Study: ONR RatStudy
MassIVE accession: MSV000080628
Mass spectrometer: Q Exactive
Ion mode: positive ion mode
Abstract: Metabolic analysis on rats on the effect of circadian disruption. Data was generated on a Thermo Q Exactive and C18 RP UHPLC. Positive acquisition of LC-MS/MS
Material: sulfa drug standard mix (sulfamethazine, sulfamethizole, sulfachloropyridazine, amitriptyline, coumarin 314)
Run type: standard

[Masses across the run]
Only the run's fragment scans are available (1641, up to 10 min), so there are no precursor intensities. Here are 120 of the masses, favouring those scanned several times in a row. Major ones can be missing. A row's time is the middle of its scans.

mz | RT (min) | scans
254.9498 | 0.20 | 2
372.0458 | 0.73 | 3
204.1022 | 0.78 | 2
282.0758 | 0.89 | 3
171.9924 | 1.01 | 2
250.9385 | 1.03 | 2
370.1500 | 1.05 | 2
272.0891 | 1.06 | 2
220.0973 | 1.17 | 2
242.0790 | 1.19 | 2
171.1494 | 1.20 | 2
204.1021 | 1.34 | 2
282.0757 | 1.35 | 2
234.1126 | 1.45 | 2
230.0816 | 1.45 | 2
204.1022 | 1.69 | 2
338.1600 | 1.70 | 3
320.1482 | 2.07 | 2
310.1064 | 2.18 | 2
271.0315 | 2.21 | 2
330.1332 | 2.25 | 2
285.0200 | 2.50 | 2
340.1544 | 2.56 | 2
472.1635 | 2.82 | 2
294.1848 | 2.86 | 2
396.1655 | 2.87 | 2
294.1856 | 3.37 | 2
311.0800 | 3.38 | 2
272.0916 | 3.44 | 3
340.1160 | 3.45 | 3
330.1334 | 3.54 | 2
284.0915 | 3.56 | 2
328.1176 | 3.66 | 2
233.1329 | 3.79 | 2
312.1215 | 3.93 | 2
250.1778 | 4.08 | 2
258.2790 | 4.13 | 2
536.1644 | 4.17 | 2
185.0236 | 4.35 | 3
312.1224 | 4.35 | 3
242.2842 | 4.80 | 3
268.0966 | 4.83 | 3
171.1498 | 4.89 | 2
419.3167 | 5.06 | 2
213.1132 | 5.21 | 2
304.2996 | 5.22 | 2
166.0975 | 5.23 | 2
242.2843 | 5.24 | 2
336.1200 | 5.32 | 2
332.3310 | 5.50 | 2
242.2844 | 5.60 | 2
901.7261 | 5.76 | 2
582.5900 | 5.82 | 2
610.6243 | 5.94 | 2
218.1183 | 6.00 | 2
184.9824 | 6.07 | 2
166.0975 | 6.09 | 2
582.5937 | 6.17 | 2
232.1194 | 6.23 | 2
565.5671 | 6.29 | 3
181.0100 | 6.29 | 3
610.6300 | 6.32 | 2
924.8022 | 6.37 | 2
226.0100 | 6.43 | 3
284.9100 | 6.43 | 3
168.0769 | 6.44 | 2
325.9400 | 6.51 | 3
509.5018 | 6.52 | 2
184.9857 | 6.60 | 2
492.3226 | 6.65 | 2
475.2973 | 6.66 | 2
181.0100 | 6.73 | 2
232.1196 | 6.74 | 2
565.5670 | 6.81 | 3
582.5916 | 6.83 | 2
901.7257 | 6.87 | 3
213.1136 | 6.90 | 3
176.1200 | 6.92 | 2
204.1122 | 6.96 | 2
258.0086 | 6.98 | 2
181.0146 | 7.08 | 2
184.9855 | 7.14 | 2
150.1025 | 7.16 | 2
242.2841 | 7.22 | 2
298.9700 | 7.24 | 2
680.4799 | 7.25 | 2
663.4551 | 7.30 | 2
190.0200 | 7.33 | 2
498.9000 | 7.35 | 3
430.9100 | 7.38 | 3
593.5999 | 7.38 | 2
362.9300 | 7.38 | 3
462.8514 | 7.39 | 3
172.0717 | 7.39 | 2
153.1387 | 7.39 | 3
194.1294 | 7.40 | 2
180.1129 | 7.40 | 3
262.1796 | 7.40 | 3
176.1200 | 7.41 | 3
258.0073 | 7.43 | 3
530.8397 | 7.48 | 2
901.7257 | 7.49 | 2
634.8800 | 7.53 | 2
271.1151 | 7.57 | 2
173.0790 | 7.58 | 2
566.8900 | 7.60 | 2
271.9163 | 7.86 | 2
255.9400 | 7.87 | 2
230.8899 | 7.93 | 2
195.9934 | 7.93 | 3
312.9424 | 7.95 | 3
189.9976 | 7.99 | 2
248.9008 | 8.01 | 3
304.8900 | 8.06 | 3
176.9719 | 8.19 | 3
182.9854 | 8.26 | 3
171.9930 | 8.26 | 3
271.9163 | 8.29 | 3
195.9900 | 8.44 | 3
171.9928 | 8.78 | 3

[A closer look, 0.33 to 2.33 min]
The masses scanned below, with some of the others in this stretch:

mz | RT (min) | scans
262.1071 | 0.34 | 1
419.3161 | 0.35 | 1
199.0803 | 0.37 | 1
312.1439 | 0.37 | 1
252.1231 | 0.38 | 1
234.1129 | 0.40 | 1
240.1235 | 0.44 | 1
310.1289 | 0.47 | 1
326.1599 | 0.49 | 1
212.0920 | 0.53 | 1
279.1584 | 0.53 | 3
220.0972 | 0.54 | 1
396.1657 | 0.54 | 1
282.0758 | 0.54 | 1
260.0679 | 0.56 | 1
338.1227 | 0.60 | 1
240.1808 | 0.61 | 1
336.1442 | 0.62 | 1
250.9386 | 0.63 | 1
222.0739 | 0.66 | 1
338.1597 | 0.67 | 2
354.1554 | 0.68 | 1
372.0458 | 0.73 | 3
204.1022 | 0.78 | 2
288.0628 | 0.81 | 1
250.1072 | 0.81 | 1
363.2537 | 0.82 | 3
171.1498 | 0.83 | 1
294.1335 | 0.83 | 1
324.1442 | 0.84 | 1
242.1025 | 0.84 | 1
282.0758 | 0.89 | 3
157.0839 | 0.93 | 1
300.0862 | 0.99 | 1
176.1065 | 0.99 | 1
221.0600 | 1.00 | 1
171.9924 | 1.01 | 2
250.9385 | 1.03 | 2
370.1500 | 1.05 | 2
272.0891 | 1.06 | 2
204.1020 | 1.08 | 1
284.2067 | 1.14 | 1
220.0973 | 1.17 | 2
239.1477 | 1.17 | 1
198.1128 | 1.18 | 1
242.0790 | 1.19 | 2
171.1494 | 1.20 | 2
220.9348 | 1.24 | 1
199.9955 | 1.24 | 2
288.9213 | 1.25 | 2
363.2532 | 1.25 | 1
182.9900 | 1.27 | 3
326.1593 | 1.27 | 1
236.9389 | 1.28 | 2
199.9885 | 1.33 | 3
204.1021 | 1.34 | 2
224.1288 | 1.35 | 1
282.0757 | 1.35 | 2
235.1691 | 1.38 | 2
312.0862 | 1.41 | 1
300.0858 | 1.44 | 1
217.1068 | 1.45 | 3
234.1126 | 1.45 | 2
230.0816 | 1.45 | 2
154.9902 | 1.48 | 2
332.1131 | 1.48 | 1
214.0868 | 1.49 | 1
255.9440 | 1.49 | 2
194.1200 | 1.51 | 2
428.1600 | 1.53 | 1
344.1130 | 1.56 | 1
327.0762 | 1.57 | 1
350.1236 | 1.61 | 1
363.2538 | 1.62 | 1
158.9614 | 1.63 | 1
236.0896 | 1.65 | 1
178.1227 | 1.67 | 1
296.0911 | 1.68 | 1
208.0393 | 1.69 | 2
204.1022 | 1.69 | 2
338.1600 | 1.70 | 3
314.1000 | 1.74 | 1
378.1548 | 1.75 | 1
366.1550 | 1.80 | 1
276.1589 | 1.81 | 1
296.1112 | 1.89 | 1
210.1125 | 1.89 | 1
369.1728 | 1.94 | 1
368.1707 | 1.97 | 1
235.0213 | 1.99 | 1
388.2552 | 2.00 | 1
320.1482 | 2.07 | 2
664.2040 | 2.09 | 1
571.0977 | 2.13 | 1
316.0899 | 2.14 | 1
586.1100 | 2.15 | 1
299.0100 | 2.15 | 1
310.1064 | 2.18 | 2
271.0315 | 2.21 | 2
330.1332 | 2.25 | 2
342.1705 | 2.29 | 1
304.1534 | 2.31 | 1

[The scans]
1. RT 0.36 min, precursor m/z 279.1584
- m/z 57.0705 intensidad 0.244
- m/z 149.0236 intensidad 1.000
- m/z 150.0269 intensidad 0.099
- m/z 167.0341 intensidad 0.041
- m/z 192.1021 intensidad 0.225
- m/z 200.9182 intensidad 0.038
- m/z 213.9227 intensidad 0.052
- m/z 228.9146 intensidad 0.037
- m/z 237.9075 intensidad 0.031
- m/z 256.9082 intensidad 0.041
Likely formula C16H22O4 ([M+H]+, ion C16H23O4+). Class: Benzene and substituted derivatives.
Peak assignments:
- 167.0341 C8H7O4+ loss of C8H16
- 149.0236 C8H5O3+ loss of C8H18O
- 57.0705 C4H9+

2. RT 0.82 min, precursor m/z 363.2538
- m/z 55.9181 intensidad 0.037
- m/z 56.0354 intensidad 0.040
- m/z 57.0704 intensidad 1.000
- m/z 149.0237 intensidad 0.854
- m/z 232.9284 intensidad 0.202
Likely formula C22H34O4 ([M+H]+, ion C22H35O4+). Class: Benzene and substituted derivatives.
Peak assignments:
- 149.0237 C8H5O3+
- 57.0704 C4H9+
Candidates for C22H34O4 [M+H]+, with the chance of each:
- Diisoheptyl phthalate, CC(C)CCCCOC(=O)c1ccccc1C(=O)OCCCCC(C)C: 0.24
- Diheptyl phthalate, CCCCCCCOC(=O)c1ccccc1C(=O)OCCCCCCC: 0.23
- none of these: 0.53

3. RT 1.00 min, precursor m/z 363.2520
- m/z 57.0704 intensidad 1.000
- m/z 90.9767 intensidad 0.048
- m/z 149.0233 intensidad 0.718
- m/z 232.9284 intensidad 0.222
Likely formula C22H34O4 ([M+H]+, ion C22H35O4+). Class: Benzene and substituted derivatives.
Peak assignments:
- 149.0233 C8H5O3+
- 57.0704 C4H9+
Candidates for C22H34O4 [M+H]+, with the chance of each:
- Diisoheptyl phthalate, CC(C)CCCCOC(=O)c1ccccc1C(=O)OCCCCC(C)C: 0.24
- Diheptyl phthalate, CCCCCCCOC(=O)c1ccccc1C(=O)OCCCCCCC: 0.23
- none of these: 0.53

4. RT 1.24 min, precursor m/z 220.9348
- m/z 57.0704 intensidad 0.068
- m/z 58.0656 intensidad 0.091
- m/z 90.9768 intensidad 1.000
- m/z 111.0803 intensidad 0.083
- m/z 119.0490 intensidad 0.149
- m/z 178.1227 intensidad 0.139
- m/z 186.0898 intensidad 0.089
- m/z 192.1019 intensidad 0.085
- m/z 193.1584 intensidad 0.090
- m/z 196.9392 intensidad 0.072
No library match. Formula: undetermined.

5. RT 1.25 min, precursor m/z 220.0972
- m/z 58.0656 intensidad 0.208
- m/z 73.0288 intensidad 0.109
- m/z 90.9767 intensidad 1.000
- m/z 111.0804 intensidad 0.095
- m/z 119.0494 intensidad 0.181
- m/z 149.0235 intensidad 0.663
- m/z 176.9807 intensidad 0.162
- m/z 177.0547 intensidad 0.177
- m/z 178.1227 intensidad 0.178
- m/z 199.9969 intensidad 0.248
Best ion formula, uncertain: C12H14NO3+. Much of the strong signal is not assigned to this ion.

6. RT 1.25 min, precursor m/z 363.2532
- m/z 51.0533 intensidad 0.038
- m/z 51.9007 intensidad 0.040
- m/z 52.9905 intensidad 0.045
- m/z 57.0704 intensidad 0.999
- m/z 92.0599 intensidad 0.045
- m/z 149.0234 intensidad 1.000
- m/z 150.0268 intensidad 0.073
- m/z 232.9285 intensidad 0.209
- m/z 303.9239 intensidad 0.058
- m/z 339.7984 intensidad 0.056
Likely formula C22H34O4 ([M+H]+, ion C22H35O4+). Class: Benzene and substituted derivatives. This scan alone may not settle the call.
Peak assignments:
- 149.0234 C8H5O3+
- 57.0704 C4H9+

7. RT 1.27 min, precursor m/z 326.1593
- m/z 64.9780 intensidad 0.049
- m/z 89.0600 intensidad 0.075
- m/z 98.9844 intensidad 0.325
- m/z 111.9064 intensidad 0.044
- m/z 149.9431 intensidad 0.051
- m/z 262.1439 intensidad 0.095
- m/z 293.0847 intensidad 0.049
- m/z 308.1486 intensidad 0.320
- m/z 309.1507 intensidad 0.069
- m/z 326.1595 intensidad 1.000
Best ion formula, uncertain: C16H24NO6+.

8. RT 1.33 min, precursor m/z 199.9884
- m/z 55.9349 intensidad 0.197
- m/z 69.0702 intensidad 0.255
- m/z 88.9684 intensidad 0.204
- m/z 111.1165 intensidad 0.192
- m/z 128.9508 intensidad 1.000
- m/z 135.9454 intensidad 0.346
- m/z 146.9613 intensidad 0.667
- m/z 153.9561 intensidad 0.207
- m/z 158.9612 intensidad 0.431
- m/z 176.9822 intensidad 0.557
Likely inorganic or metal-containing ion.

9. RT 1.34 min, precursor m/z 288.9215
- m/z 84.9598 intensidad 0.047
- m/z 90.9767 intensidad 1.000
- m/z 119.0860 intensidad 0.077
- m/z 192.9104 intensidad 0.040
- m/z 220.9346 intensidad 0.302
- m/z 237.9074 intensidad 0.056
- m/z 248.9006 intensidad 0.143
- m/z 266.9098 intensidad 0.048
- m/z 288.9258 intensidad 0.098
Likely inorganic or metal-containing ion.

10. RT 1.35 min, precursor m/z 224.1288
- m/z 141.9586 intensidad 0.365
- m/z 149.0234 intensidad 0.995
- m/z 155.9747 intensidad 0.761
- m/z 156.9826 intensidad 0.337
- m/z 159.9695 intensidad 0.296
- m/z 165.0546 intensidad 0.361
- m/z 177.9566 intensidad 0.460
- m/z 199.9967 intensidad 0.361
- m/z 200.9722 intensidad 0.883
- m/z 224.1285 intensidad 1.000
Best ion formula, uncertain: C12H18NO3+. Much of the strong signal is not assigned to this ion.

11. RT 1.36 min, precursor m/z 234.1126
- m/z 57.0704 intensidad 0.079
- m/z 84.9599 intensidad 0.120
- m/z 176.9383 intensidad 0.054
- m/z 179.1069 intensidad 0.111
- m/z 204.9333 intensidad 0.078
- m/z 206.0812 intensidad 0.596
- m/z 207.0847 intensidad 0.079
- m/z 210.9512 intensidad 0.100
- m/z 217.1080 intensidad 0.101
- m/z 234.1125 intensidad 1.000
Best ion formula, uncertain: C13H16NO3+. This scan alone may not settle the call.
Peak assignments:
- 234.1125 C13H16NO3+ (precursor)
- 206.0812 C11H12NO3+ loss of C2H4
- 179.1069 C11H15O2+ loss of C2HNO
- 57.0704 C4H9+ loss of C9H7NO3

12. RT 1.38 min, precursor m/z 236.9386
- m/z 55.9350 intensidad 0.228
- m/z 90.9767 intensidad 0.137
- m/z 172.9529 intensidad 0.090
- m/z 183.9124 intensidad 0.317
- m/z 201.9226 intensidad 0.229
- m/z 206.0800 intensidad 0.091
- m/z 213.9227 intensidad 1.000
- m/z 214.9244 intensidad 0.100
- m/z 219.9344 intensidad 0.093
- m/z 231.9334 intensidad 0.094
Likely inorganic or metal-containing ion.

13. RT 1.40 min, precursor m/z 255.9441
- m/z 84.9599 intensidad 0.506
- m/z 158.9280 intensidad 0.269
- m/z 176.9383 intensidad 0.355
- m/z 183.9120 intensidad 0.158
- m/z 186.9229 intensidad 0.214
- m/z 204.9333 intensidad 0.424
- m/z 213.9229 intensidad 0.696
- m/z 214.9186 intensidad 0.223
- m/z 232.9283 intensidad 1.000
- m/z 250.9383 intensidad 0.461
Likely inorganic or metal-containing ion.

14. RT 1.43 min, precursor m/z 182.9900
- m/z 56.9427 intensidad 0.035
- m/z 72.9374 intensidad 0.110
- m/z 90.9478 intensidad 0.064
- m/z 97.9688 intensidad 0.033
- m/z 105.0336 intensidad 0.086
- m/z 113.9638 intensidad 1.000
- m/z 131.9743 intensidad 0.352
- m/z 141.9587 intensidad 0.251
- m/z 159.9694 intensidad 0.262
Likely inorganic or metal-containing ion.

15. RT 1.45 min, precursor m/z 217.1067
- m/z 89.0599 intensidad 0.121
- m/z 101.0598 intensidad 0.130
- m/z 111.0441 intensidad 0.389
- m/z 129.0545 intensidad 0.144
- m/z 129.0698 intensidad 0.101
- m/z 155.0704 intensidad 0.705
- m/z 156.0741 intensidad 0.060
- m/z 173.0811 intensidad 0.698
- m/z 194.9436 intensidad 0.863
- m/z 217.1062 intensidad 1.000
Composition C10H17O5+; not identified further. This scan alone may not settle the call.
Peak assignments:
- 217.1062 C10H17O5+ (precursor)
- 173.0811 C8H13O4+ loss of C2H4O
- 155.0704 C8H11O3+ loss of C2H6O2
- 129.0545 C6H9O3+ loss of C4H8O2
- 111.0441 C6H7O2+ loss of C4H10O3
- 101.0598 C5H9O2+ loss of C5H8O3
- 89.0599 C4H9O2+ loss of C6H8O3

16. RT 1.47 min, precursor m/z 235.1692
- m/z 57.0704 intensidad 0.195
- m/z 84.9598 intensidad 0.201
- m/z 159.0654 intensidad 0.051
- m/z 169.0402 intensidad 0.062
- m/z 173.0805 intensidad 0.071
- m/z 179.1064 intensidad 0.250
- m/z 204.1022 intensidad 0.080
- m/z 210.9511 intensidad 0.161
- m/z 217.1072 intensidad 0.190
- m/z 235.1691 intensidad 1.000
[M+H]+ of C15H22O2; best candidate, uncertain: 3,5-Ditert-butyl-4-hydroxybenzaldehyde, CC(C)(C)c1cc(C=O)cc(C(C)(C)C)c1O.

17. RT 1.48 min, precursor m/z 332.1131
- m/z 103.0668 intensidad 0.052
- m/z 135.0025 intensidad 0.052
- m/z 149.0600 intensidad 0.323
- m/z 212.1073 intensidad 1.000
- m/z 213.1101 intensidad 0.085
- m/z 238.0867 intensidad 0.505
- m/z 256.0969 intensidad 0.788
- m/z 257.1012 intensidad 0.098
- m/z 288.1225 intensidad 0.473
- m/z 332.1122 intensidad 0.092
Best ion formula, uncertain: C17H18NO6+.
Peak assignments:
- 332.1122 C17H18NO6+ (precursor)
- 288.1225 C16H18NO4+ loss of CO2
- 256.0969 C15H14NO3+ loss of C2H4O3
- 238.0867 C15H12NO2+ loss of C2H6O4
- 212.1073 C14H14NO+ loss of C3H4O5
- 149.0600 C9H9O2+ loss of C8H9NO4

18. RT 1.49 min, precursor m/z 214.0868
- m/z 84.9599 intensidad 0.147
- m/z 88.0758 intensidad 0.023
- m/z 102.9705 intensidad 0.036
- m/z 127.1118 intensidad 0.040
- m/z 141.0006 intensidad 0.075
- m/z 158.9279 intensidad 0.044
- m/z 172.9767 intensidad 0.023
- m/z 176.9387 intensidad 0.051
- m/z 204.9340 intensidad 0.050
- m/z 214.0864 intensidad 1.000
Best ion formula, uncertain: C13H12NO2+. Another ion of the same compound would help confirm this.

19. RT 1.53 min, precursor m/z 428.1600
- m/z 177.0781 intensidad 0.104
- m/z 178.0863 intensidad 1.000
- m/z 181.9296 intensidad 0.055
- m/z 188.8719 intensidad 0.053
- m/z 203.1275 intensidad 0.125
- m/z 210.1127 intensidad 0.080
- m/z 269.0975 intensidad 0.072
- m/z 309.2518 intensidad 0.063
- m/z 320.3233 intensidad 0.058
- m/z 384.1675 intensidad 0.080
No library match. Formula candidates: C25H22N3O4+ 0.11.

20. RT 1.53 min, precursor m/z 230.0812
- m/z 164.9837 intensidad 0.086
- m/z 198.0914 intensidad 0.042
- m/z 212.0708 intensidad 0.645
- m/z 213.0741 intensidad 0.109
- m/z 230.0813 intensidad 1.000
Likely formula C13H11NO3 ([M+H]+, ion C13H12NO3+).
Peak assignments:
- 230.0813 C13H12NO3+ (precursor)
- 212.0708 C13H10NO2+ loss of H2O

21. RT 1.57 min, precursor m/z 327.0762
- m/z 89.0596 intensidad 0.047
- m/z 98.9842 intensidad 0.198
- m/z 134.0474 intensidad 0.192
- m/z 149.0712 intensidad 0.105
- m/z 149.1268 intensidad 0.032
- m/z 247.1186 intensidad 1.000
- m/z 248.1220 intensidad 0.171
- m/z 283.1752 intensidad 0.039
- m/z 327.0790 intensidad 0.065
Best ion formula, uncertain: C12H15N4O5S+.
Peak assignments:
- 327.0790 C12H15N4O5S+ (precursor)
- 247.1186 C12H15N4O2+ loss of SO3
- 149.0712 C8H9N2O+ loss of C4H6N2O4S
- 134.0474 C7H6N2O+•
- 89.0596 C4H9O2+

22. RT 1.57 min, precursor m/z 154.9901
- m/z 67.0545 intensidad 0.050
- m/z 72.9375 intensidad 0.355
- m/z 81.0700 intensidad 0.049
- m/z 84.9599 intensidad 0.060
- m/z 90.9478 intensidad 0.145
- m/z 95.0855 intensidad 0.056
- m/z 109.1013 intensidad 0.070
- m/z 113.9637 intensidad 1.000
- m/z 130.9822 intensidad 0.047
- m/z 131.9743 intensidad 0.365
Likely inorganic or metal-containing ion.

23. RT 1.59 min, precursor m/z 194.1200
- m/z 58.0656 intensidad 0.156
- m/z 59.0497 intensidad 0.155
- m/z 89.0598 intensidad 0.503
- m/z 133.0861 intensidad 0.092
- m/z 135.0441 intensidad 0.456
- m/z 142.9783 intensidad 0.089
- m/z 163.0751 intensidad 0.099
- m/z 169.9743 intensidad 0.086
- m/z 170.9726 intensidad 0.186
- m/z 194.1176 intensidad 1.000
Likely formula C11H15NO2 ([M+H]+, ion C11H16NO2+).
Peak assignments:
- 194.1176 C11H16NO2+ (precursor)
- 163.0751 C10H11O2+ loss of CH5N
- 135.0441 C8H7O2+ loss of C3H9N
- 59.0497 C3H7O+ loss of C8H9NO
- 58.0656 C3H8N+ loss of C8H8O2

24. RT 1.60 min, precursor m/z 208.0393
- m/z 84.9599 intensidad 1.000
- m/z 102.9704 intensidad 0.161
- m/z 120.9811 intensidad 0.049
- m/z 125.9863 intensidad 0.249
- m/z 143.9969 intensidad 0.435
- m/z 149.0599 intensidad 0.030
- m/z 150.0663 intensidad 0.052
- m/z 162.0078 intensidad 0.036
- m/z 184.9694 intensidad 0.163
Reads as calcium adduct ion (CaC7H10N3O2+).

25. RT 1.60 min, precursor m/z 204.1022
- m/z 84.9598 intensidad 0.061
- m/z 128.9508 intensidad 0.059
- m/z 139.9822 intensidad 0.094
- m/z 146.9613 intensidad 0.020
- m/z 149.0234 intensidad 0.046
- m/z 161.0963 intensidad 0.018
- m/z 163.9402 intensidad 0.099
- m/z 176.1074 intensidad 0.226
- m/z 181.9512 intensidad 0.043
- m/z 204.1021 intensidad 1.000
Best ion formula, uncertain: C12H14NO2+.

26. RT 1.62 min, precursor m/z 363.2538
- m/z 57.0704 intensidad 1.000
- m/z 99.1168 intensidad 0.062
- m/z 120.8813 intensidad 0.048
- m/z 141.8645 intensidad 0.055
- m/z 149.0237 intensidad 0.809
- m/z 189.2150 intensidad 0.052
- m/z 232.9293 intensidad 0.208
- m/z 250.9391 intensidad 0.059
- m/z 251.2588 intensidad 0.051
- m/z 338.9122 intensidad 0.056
Likely formula C22H34O4 ([M+H]+, ion C22H35O4+). Class: Benzene and substituted derivatives. This scan alone may not settle the call.
Peak assignments:
- 149.0237 C8H5O3+
- 99.1168 C7H15+
- 57.0704 C4H9+
Candidates for C22H34O4 [M+H]+, with the chance of each:
- Diisoheptyl phthalate, CC(C)CCCCOC(=O)c1ccccc1C(=O)OCCCCC(C)C: 0.37
- Diheptyl phthalate, CCCCCCCOC(=O)c1ccccc1C(=O)OCCCCCCC: 0.21
- none of these: 0.42

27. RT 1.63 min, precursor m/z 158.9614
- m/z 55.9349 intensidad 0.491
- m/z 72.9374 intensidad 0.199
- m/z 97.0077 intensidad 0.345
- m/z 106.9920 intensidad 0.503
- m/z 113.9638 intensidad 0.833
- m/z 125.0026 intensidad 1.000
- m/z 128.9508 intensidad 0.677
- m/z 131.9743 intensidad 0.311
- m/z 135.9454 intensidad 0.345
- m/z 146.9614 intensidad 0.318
Likely salt cluster ion.

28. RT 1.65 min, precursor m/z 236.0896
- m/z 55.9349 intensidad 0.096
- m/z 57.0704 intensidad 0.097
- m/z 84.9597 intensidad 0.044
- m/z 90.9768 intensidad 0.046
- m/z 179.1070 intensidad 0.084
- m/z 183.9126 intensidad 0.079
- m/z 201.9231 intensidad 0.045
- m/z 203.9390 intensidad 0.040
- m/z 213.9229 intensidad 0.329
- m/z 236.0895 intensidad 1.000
Composition C10H15NNaO4+; not identified further. Another ion of the same compound would help confirm this.

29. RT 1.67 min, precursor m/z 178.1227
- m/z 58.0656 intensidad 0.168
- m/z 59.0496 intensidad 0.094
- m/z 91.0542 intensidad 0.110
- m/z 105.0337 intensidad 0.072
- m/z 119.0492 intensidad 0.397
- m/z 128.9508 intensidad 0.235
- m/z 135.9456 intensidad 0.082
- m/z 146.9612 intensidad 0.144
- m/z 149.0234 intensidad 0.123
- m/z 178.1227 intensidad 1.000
[M]+ of C11H16NO; best candidate, uncertain: trimethyl(phenacyl)azanium, C[N+](C)(C)CC(=O)c1ccccc1.

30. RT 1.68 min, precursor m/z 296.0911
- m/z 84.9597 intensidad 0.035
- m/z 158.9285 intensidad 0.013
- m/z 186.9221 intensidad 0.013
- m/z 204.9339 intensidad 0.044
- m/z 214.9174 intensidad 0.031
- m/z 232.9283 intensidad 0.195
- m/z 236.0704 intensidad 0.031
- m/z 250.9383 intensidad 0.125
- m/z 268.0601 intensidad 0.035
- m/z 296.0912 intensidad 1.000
Likely inorganic or metal-containing ion.

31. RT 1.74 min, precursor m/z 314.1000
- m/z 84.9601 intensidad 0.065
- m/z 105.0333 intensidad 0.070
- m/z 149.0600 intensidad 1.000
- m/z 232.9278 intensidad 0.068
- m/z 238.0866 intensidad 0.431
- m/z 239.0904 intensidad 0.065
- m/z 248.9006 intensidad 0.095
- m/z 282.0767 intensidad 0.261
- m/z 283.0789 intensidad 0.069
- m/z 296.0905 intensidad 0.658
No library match. Formula candidates: C15H17NNaO5+ 0.17. Losses from the precursor: H2O to 296.0905.

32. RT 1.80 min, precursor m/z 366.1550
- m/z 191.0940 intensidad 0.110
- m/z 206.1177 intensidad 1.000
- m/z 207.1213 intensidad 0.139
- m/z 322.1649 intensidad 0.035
Best ion formula, uncertain: C18H24NO7+.
Peak assignments:
- 206.1177 C12H16NO2+ loss of C6H8O5
- 191.0940 C11H13NO2+•

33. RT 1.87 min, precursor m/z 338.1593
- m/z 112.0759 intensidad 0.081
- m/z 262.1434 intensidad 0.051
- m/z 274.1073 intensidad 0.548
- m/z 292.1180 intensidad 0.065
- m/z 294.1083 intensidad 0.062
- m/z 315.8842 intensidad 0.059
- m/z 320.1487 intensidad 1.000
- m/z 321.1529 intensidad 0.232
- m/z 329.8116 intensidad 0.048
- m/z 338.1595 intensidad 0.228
Likely formula C17H23NO6 ([M+H]+, ion C17H24NO6+).
Peak assignments:
- 338.1595 C17H24NO6+ (precursor)
- 320.1487 C17H22NO5+ loss of H2O
- 292.1180 C15H18NO5+ loss of C2H6O
- 274.1073 C15H16NO4+
- 262.1434 C15H20NO3+ loss of C2H4O3
- 112.0759 C6H10NO+

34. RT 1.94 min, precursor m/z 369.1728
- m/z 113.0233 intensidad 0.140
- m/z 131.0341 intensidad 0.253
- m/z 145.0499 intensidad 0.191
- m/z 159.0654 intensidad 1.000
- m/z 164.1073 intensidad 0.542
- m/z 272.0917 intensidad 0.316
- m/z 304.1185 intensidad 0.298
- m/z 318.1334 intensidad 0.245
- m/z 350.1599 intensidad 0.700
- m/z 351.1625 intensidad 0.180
Best ion formula, uncertain: C18H26NO7+. What was isolated is the M+1 isotope of that ion.

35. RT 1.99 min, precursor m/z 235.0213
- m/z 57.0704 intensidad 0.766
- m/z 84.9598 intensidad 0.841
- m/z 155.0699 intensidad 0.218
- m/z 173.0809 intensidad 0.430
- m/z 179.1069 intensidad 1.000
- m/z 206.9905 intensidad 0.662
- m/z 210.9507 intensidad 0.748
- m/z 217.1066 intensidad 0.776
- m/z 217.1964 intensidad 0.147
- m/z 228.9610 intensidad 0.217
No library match. Formula: undetermined. Losses from the precursor: C2H4 to 206.9905.

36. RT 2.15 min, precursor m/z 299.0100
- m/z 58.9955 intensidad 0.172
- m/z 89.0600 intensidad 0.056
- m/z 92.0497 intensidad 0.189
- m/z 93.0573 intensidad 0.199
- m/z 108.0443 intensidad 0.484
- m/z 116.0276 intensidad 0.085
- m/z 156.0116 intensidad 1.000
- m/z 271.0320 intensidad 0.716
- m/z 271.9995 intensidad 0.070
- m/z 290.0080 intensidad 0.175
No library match. Formula: undetermined. Fragments with one fitting formula: 92.0497 C6H6N+, 89.0600 C4H9O2+.

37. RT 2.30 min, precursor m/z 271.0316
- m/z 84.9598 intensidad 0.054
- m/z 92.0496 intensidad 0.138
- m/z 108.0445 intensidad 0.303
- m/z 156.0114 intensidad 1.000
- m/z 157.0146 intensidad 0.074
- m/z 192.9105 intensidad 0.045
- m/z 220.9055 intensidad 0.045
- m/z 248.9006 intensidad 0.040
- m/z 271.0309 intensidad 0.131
[M+H]+ of C9H10N4O2S2: sulfamethizole, Cc1nnc(NS(=O)(=O)c2ccc(N)cc2)s1. Class: Benzene and substituted derivatives.
Peak assignments:
- 271.0309 C9H11N4O2S2+ (precursor)
- 156.0114 C6H6NO2S+ loss of C3H5N3S
- 108.0445 C6H6NO+ loss of C3H5N3OS2
- 92.0496 C6H6N+ loss of C3H5N3O2S2
Candidates for C9H10N4O2S2 [M+H]+, with the chance of each:
- sulfamethizole, Cc1nnc(NS(=O)(=O)c2ccc(N)cc2)s1: 0.92
- none of these: 0.08

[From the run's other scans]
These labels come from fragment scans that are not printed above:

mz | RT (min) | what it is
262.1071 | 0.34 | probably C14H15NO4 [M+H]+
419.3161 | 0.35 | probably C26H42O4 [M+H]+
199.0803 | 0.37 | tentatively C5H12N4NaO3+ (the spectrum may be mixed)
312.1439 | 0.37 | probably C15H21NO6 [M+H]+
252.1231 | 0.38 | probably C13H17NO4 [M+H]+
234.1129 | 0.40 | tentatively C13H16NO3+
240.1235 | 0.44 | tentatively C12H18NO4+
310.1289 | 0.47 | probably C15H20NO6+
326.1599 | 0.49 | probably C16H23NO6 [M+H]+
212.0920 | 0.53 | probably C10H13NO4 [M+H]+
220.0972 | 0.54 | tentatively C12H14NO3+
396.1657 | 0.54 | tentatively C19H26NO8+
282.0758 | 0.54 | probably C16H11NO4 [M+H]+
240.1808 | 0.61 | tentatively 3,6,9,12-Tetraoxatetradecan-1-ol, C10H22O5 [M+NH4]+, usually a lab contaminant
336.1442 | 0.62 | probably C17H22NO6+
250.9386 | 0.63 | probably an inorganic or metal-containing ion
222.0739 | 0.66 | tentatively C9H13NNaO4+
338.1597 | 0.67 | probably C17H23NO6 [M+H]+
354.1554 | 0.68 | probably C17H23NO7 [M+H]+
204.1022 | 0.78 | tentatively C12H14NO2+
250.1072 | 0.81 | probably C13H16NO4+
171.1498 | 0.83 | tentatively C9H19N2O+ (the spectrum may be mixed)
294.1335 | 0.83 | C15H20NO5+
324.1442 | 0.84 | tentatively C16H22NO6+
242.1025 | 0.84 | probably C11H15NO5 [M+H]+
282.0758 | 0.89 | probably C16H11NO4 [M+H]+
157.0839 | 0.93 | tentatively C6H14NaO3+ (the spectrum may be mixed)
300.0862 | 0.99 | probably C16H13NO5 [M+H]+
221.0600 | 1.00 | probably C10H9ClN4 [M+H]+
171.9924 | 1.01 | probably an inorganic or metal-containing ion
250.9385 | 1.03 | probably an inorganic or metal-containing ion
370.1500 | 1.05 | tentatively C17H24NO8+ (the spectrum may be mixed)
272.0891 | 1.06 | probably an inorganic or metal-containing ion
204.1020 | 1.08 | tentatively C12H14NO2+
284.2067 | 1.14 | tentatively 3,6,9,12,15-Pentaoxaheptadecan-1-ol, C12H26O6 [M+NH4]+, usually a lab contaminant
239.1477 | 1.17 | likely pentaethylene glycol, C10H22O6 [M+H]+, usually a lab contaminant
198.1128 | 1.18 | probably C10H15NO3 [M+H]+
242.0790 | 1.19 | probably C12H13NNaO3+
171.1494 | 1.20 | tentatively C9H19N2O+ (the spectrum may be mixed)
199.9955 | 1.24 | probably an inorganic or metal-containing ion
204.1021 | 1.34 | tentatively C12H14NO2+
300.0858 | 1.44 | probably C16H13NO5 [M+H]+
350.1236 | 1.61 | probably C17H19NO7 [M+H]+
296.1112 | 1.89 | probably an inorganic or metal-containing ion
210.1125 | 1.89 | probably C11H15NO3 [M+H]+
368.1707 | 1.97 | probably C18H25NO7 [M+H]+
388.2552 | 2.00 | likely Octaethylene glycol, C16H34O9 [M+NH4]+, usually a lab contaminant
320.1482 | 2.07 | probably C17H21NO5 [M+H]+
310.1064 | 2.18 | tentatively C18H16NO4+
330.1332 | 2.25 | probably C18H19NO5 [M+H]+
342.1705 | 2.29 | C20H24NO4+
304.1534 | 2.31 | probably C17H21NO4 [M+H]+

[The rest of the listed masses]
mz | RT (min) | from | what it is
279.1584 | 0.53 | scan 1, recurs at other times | probably C16H22O4 [M+H]+ (perhaps background, or a peak's tail)
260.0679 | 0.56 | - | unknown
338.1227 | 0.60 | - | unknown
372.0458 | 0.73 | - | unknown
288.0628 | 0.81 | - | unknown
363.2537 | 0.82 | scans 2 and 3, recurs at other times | probably C22H34O4 [M+H]+ (perhaps background, or a peak's tail)
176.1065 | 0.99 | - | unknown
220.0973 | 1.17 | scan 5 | tentatively C12H14NO3+ (the spectrum may be mixed)
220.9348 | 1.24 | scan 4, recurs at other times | unknown (perhaps background, or a peak's tail)
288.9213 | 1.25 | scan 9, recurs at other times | probably an inorganic or metal-containing ion (perhaps background, or a peak's tail)
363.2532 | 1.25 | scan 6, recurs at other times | probably C22H34O4 [M+H]+ (perhaps background, or a peak's tail)
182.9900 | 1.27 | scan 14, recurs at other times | probably an inorganic or metal-containing ion (perhaps background, or a peak's tail)
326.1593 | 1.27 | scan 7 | tentatively C16H24NO6+
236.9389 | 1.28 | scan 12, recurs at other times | probably an inorganic or metal-containing ion (perhaps background, or a peak's tail)
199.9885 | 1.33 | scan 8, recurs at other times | probably an inorganic or metal-containing ion (perhaps background, or a peak's tail)
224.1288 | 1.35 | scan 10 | tentatively C12H18NO3+ (the spectrum may be mixed)
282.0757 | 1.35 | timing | probably [M+H-H2O]+ of the molecule that gives 300.0858 (C16H13NO5)
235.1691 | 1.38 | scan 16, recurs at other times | tentatively 3,5-Ditert-butyl-4-hydroxybenzaldehyde, C15H22O2 [M+H]+, usually a lab contaminant (perhaps background, or a peak's tail)
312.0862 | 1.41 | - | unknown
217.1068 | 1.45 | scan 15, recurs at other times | probably C10H17O5+ (perhaps background, or a peak's tail)
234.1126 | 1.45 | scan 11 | tentatively C13H16NO3+
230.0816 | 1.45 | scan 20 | probably C13H11NO3 [M+H]+
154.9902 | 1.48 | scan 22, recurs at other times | probably an inorganic or metal-containing ion (perhaps background, or a peak's tail)
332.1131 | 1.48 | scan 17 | tentatively C17H18NO6+
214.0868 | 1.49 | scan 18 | tentatively C13H12NO2+
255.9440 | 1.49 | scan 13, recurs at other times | probably an inorganic or metal-containing ion (perhaps background, or a peak's tail)
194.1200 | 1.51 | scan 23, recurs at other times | probably C11H15NO2 [M+H]+ (perhaps background, or a peak's tail)
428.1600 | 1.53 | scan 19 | unknown
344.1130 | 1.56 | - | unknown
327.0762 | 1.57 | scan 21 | tentatively C12H15N4O5S+
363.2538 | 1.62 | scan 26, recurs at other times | probably C22H34O4 [M+H]+ (perhaps background, or a peak's tail)
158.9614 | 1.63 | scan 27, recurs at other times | probably a salt cluster ion (perhaps background, or a peak's tail)
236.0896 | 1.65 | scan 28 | probably C10H15NNaO4+
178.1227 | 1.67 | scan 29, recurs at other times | tentatively trimethyl(phenacyl)azanium, C11H16NO [M]+ (perhaps background, or a peak's tail)
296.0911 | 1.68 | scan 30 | probably an inorganic or metal-containing ion
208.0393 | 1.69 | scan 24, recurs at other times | probably a calcium adduct ion (perhaps background, or a peak's tail)
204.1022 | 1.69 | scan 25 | tentatively C12H14NO2+
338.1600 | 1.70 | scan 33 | probably C17H23NO6 [M+H]+
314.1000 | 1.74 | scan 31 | unknown
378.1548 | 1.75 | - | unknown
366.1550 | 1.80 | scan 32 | tentatively C18H24NO7+
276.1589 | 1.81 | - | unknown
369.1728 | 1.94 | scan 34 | perhaps an isotope peak of C18H26NO7+
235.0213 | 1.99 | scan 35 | unknown
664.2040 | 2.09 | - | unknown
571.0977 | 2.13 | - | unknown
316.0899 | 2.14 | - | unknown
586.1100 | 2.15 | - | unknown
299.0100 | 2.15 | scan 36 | unknown
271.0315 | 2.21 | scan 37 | sulfamethizole, C9H10N4O2S2 [M+H]+, often an added standard

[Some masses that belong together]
- At 1.44 min, 2 masses probably come from one molecule, C16H13NO5: 300.0858 [M+H]+ and 282.0757 [M+H-H2O]+.